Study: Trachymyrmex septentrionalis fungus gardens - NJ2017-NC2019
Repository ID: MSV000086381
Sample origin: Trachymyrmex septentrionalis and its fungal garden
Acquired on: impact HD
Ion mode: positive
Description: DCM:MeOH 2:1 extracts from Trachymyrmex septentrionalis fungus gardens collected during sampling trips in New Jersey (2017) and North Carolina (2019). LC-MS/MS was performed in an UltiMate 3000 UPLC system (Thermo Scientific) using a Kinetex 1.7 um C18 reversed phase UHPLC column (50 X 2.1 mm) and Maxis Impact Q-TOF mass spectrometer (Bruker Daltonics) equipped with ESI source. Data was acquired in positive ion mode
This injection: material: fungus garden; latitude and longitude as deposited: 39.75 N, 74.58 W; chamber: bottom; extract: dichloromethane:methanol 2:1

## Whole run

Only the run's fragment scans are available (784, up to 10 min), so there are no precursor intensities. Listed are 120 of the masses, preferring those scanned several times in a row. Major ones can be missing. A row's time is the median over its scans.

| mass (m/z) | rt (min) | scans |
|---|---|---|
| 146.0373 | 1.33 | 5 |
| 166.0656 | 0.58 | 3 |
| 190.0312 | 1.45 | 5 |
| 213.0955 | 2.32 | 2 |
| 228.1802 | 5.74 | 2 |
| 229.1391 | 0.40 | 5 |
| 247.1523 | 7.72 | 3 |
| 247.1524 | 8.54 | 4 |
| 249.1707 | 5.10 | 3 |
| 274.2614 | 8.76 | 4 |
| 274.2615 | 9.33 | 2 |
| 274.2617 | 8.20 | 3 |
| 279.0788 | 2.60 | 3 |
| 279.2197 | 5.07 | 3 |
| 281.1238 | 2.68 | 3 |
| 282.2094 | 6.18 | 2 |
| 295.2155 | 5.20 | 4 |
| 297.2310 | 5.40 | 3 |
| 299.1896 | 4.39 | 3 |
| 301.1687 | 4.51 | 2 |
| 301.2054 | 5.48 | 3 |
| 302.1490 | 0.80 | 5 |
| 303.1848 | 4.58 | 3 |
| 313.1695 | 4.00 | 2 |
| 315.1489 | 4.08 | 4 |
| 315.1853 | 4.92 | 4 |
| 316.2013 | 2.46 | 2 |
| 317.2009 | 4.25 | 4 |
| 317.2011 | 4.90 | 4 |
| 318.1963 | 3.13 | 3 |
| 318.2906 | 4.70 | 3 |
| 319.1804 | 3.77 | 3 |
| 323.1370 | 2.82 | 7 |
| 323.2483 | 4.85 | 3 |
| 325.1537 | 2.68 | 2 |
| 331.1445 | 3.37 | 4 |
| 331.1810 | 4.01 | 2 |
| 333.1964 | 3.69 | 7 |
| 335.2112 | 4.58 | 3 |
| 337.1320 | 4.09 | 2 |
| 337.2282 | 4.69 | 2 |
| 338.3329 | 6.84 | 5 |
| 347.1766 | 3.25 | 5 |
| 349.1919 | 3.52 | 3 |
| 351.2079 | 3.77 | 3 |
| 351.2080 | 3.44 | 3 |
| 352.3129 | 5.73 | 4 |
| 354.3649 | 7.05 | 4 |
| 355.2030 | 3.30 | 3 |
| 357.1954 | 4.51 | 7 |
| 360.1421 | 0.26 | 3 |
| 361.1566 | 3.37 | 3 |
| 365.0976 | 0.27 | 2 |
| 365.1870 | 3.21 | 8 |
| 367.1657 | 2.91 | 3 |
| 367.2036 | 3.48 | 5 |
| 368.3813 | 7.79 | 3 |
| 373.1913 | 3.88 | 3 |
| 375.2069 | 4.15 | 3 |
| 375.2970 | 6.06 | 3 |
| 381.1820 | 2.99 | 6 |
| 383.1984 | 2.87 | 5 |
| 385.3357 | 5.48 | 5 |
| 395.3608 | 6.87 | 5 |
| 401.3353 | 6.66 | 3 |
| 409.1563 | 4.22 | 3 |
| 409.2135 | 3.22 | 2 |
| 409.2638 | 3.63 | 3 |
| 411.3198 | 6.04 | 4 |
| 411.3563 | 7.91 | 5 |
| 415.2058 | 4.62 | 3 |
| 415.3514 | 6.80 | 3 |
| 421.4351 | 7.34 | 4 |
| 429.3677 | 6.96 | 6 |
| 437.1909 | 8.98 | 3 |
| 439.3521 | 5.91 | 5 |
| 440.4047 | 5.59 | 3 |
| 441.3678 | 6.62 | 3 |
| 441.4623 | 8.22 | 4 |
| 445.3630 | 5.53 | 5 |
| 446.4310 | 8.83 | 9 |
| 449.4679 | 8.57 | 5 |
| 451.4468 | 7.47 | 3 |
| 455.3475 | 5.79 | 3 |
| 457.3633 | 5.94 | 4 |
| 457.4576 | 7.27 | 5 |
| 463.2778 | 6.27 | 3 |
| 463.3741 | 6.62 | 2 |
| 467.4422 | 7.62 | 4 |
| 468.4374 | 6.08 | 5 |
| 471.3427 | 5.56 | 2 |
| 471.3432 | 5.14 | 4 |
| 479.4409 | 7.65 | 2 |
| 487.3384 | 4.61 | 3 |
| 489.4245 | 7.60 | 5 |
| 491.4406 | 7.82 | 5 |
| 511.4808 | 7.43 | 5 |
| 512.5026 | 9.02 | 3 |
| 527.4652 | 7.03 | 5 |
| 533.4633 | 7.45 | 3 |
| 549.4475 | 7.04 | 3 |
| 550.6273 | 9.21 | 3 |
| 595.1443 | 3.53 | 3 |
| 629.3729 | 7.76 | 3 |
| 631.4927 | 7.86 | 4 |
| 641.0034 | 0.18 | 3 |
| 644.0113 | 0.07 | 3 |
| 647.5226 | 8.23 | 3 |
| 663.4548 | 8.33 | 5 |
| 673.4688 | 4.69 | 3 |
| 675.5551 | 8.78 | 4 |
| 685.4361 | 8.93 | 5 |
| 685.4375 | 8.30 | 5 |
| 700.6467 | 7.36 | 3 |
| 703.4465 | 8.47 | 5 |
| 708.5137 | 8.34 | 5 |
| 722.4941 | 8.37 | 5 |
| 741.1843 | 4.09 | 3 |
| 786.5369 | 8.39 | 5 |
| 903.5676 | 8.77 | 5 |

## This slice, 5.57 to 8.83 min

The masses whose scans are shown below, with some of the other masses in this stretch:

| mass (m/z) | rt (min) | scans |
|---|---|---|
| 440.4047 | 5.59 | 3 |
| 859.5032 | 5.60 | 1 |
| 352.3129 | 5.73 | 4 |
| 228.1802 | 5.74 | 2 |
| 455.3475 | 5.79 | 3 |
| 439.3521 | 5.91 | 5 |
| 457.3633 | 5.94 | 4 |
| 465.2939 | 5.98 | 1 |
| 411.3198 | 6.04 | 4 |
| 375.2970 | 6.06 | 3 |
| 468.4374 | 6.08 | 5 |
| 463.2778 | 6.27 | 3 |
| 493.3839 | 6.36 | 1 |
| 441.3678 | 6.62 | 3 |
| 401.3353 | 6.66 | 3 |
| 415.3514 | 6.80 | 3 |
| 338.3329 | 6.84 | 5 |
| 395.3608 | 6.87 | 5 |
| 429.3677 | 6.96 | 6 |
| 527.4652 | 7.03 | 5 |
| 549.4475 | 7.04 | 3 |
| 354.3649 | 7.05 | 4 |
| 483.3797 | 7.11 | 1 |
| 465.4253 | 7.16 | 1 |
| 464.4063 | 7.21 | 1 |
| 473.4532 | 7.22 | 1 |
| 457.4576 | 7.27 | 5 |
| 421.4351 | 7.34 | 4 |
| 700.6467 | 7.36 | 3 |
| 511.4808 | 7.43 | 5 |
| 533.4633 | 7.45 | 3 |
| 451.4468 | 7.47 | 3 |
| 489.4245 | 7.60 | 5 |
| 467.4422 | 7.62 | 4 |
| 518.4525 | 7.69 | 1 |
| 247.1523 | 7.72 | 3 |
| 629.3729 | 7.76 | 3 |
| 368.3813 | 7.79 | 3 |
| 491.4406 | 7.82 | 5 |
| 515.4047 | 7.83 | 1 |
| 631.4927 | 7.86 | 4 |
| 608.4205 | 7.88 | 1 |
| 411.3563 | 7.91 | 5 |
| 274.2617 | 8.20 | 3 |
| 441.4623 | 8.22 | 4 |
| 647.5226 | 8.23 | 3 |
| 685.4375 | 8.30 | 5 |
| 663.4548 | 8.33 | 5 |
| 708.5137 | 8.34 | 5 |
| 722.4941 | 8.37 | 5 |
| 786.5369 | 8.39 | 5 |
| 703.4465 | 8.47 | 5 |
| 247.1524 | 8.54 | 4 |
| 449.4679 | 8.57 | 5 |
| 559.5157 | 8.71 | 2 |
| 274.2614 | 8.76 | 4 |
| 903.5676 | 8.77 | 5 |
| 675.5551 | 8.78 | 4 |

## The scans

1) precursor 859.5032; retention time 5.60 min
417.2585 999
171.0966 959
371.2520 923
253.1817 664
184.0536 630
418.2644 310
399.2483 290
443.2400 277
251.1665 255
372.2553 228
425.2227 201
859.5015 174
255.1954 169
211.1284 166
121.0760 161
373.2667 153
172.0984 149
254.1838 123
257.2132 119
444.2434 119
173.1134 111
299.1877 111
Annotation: Low-mass fragments fit 121.0760 C7H9N2+.

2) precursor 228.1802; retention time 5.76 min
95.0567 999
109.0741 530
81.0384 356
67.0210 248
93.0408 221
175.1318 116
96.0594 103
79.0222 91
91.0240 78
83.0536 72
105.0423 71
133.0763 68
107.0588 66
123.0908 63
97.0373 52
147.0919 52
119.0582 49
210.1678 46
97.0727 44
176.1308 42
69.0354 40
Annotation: Unassigned.

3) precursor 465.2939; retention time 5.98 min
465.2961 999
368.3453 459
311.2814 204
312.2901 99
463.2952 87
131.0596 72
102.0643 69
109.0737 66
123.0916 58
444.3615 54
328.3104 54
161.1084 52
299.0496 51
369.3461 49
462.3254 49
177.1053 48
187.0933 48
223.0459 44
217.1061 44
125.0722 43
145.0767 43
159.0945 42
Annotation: Low-mass fragments fit 123.0916 C7H11N2+.

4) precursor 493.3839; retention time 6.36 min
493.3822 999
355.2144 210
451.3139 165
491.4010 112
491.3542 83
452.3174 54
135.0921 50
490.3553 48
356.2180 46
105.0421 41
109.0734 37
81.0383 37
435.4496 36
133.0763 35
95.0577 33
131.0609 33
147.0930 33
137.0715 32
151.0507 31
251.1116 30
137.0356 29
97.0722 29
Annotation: Low-mass fragments fit 135.0921 C8H11N2+, 131.0609 C8H7N2+.

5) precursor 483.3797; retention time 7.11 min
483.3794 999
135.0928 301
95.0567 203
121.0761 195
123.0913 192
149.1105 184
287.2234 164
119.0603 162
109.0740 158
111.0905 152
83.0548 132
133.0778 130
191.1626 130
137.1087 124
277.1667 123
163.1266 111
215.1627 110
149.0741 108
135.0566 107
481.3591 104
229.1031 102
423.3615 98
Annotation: Low-mass fragments fit 123.0913 C7H11N2+, 121.0761 C7H9N2+, 119.0603 C7H7N2+.

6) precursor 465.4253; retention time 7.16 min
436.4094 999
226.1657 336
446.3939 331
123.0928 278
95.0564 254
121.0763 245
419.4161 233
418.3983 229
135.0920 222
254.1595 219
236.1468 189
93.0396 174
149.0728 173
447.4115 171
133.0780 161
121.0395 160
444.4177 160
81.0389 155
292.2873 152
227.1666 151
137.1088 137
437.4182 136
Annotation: Low-mass fragments fit 135.0920 C8H11N2+, 121.0763 C7H9N2+.

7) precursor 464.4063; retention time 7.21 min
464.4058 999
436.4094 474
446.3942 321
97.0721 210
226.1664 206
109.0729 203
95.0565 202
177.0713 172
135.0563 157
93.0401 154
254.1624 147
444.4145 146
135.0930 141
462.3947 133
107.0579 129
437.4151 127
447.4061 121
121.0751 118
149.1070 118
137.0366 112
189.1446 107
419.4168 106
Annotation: Precursor loses H2O to 446.3942, CO to 436.4094. Low-mass fragments fit 149.1070 C9H13N2+.

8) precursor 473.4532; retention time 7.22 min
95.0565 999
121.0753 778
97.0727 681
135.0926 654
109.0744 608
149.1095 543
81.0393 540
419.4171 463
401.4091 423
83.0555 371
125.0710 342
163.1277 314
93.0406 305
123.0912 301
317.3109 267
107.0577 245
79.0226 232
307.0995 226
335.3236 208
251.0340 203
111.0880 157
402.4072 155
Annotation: Low-mass fragments fit 125.0710 C6H9N2O+.

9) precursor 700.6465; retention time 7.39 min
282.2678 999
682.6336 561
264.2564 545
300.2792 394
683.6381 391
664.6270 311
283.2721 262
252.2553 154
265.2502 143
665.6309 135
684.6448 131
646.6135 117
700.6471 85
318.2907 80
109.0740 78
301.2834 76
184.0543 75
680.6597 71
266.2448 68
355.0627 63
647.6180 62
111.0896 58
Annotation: Ion formula probably C42H86NO6+. A better scan would help confirm this.

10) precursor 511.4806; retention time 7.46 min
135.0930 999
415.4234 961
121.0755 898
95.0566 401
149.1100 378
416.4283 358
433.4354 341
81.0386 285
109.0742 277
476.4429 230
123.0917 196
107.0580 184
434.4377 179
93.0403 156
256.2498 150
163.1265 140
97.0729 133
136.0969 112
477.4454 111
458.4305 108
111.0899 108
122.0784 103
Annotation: Precursor loses H2O + NH3 to 476.4429. Low-mass fragments fit 123.0917 C7H11N2+.

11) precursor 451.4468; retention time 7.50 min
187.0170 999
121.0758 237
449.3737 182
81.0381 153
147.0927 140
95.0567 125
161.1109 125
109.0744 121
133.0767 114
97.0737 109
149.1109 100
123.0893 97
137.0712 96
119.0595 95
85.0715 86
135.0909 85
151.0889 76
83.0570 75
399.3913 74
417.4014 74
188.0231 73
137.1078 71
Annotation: Low-mass fragments fit 137.1078 C8H13N2+, 137.0712 C7H9N2O+, 121.0758 C7H9N2+.

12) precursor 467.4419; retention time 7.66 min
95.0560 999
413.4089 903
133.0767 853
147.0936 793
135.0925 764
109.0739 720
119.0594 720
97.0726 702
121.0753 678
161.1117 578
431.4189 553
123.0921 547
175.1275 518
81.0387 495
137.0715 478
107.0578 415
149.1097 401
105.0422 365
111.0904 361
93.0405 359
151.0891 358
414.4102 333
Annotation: Precursor loses 2 H2O to 431.4189, 3 H2O to 413.4089. Low-mass fragments fit 123.0921 C7H11N2+.

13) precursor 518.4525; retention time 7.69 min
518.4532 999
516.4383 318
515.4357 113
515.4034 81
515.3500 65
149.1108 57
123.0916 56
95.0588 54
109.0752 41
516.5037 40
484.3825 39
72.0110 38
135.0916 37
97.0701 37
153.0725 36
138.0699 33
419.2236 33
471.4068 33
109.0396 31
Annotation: Low-mass fragments fit 135.0916 C8H11N2+, 123.0916 C7H11N2+, 109.0396 C5H5N2O+.

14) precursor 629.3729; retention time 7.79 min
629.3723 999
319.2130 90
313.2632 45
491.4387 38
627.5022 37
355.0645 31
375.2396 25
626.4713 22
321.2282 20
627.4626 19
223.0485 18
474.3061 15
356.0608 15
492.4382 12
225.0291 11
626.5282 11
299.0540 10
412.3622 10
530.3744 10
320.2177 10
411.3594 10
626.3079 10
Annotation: Ion formula probably C38H55NaO4P+. This ion alone may not settle the call.

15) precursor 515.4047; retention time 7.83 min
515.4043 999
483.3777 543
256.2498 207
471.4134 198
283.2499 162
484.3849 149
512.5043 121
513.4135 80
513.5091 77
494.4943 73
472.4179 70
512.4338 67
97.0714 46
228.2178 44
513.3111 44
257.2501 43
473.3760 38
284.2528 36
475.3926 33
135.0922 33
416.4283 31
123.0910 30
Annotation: Precursor loses CH4O to 483.3777, CO2 to 471.4134.

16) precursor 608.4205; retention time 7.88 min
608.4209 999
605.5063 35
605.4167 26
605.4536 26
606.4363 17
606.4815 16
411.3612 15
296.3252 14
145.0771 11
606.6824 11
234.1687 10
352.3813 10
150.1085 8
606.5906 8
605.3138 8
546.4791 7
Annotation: Ion formula probably C36H60NNaO3P+. This ion alone may not settle the call.

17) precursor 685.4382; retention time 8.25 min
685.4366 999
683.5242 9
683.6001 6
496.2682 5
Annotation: Ion formula C42H63NaO4P+; adduct and structure open. This ion alone may not settle the call.

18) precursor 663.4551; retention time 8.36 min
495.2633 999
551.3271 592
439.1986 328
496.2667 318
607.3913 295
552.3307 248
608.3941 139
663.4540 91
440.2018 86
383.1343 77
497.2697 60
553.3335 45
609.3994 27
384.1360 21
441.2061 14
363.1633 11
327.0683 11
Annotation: Tris(2,4-di-tert-butylphenyl)phosphate, C42H63O4P, [M+H]+, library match (level 2). SMILES CC(C)(C)c1ccc(OP(=O)(Oc2ccc(C(C)(C)C)cc2C(C)(C)C)Oc2ccc(C(C)(C)C)cc2C(C)(C)C)c(C(C)(C)C)c1 No standard was run, so an isomer is possible. (Organic acids and derivatives > Organic phosphoric acids and derivatives).
Assigned peaks:
551.3271 = C34H48O4P+
607.3913 = C38H56O4P+ (loss of C4H8)
663.4540 = C42H64O4P+ (precursor)

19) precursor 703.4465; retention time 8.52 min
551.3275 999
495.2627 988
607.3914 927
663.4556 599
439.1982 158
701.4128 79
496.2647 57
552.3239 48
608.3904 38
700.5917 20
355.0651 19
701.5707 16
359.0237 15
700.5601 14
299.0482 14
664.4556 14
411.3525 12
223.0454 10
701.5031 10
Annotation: Ion formula probably C42H65NaO5P+.
Assigned peaks:
495.2627 = C28H41NaO4P+
607.3914 = C38H56O4P+ (loss of C4H9NaO)
663.4556 = C42H64O4P+ (loss of HNaO)

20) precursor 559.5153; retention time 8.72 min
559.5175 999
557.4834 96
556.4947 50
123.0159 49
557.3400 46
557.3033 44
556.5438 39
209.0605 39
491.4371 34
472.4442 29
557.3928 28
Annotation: Reads as inorganic or metal-containing ion. A better scan would help confirm this.

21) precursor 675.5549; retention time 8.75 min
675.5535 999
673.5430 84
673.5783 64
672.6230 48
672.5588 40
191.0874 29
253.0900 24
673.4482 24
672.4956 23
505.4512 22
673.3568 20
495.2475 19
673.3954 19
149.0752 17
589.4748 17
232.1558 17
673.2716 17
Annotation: Reads as inorganic or metal-containing ion. A better scan would help confirm this.

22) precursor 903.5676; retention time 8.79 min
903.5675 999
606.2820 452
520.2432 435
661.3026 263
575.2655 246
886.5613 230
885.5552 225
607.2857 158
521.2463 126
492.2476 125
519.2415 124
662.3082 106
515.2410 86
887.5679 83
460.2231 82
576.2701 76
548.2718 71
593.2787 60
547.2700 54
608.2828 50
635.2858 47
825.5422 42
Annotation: Ion formula probably C55H75N4O7+. A better scan would help confirm this.
Assigned peaks:
460.2231 = C27H30N3O4+
515.2410 = C30H33N3O5+•
519.2415 = C34H33NO4+•
520.2432 = C29H34N3O6+
575.2655 = C35H35N4O4+
593.2787 = C37H39NO6+•
606.2820 = C36H38N4O5+•
635.2858 = C37H39N4O6+
661.3026 = C39H41N4O6+
825.5422 = C51H73N2O7+ (loss of C4H2N2)
885.5552 = C55H73N4O6+ (loss of H2O)
886.5613 = C55H74N4O6+•
903.5675 = C55H75N4O7+ (precursor)

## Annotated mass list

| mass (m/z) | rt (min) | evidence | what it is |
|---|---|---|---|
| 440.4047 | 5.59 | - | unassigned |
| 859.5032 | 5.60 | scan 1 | unassigned |
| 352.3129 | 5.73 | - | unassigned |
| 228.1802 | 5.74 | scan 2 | unassigned |
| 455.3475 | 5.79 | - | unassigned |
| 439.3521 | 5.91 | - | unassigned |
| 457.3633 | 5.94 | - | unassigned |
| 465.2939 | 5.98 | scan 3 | unassigned |
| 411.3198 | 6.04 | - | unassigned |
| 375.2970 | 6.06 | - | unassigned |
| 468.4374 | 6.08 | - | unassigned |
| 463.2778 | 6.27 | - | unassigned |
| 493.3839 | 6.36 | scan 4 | unassigned |
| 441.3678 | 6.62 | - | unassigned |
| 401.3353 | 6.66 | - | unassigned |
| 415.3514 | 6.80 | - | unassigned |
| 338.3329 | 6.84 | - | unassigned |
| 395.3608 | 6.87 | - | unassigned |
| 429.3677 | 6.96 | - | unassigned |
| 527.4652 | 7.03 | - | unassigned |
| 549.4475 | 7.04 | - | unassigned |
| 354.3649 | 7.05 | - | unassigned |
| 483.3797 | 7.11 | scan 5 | unassigned |
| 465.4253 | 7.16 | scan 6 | unassigned |
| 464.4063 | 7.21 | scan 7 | unassigned |
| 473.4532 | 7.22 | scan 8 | unassigned |
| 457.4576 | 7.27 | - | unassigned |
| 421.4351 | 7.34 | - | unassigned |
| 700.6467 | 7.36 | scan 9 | tentatively C42H86NO6+ |
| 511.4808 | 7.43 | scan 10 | unassigned |
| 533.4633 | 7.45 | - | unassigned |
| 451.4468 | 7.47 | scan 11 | unassigned |
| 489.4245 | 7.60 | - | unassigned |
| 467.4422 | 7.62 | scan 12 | unassigned |
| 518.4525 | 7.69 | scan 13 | unassigned |
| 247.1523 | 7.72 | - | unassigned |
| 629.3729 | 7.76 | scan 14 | tentatively C38H55NaO4P+ |
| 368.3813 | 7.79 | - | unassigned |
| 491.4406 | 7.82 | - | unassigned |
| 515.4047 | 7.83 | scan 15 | unassigned |
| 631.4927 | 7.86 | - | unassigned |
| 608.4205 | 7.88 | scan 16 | tentatively C36H60NNaO3P+ |
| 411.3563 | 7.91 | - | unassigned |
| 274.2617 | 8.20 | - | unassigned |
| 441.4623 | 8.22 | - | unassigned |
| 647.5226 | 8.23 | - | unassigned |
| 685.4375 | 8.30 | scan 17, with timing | probably [M+Na]+ of the molecule that gives 663.4548 (putatively Tris(2,4-di-tert-butylphenyl)phosphate), usually a lab contaminant |
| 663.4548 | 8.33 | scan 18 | putatively Tris(2,4-di-tert-butylphenyl)phosphate, C42H63O4P [M+H]+, usually a lab contaminant |
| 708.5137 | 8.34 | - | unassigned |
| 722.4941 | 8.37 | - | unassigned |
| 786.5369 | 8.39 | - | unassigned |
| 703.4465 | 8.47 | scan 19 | tentatively C42H65NaO5P+ |
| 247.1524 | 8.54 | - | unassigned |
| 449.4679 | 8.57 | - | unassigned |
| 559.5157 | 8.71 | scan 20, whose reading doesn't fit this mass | unassigned |
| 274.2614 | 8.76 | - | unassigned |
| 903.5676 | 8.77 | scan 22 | tentatively C55H75N4O7+ |
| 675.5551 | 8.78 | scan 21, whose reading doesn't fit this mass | unassigned |

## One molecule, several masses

- At 8.33 min, 2 masses probably come from one molecule, putatively Tris(2,4-di-tert-butylphenyl)phosphate (C42H63O4P), usually a lab contaminant: 663.4548 [M+H]+ and 685.4375 [M+Na]+.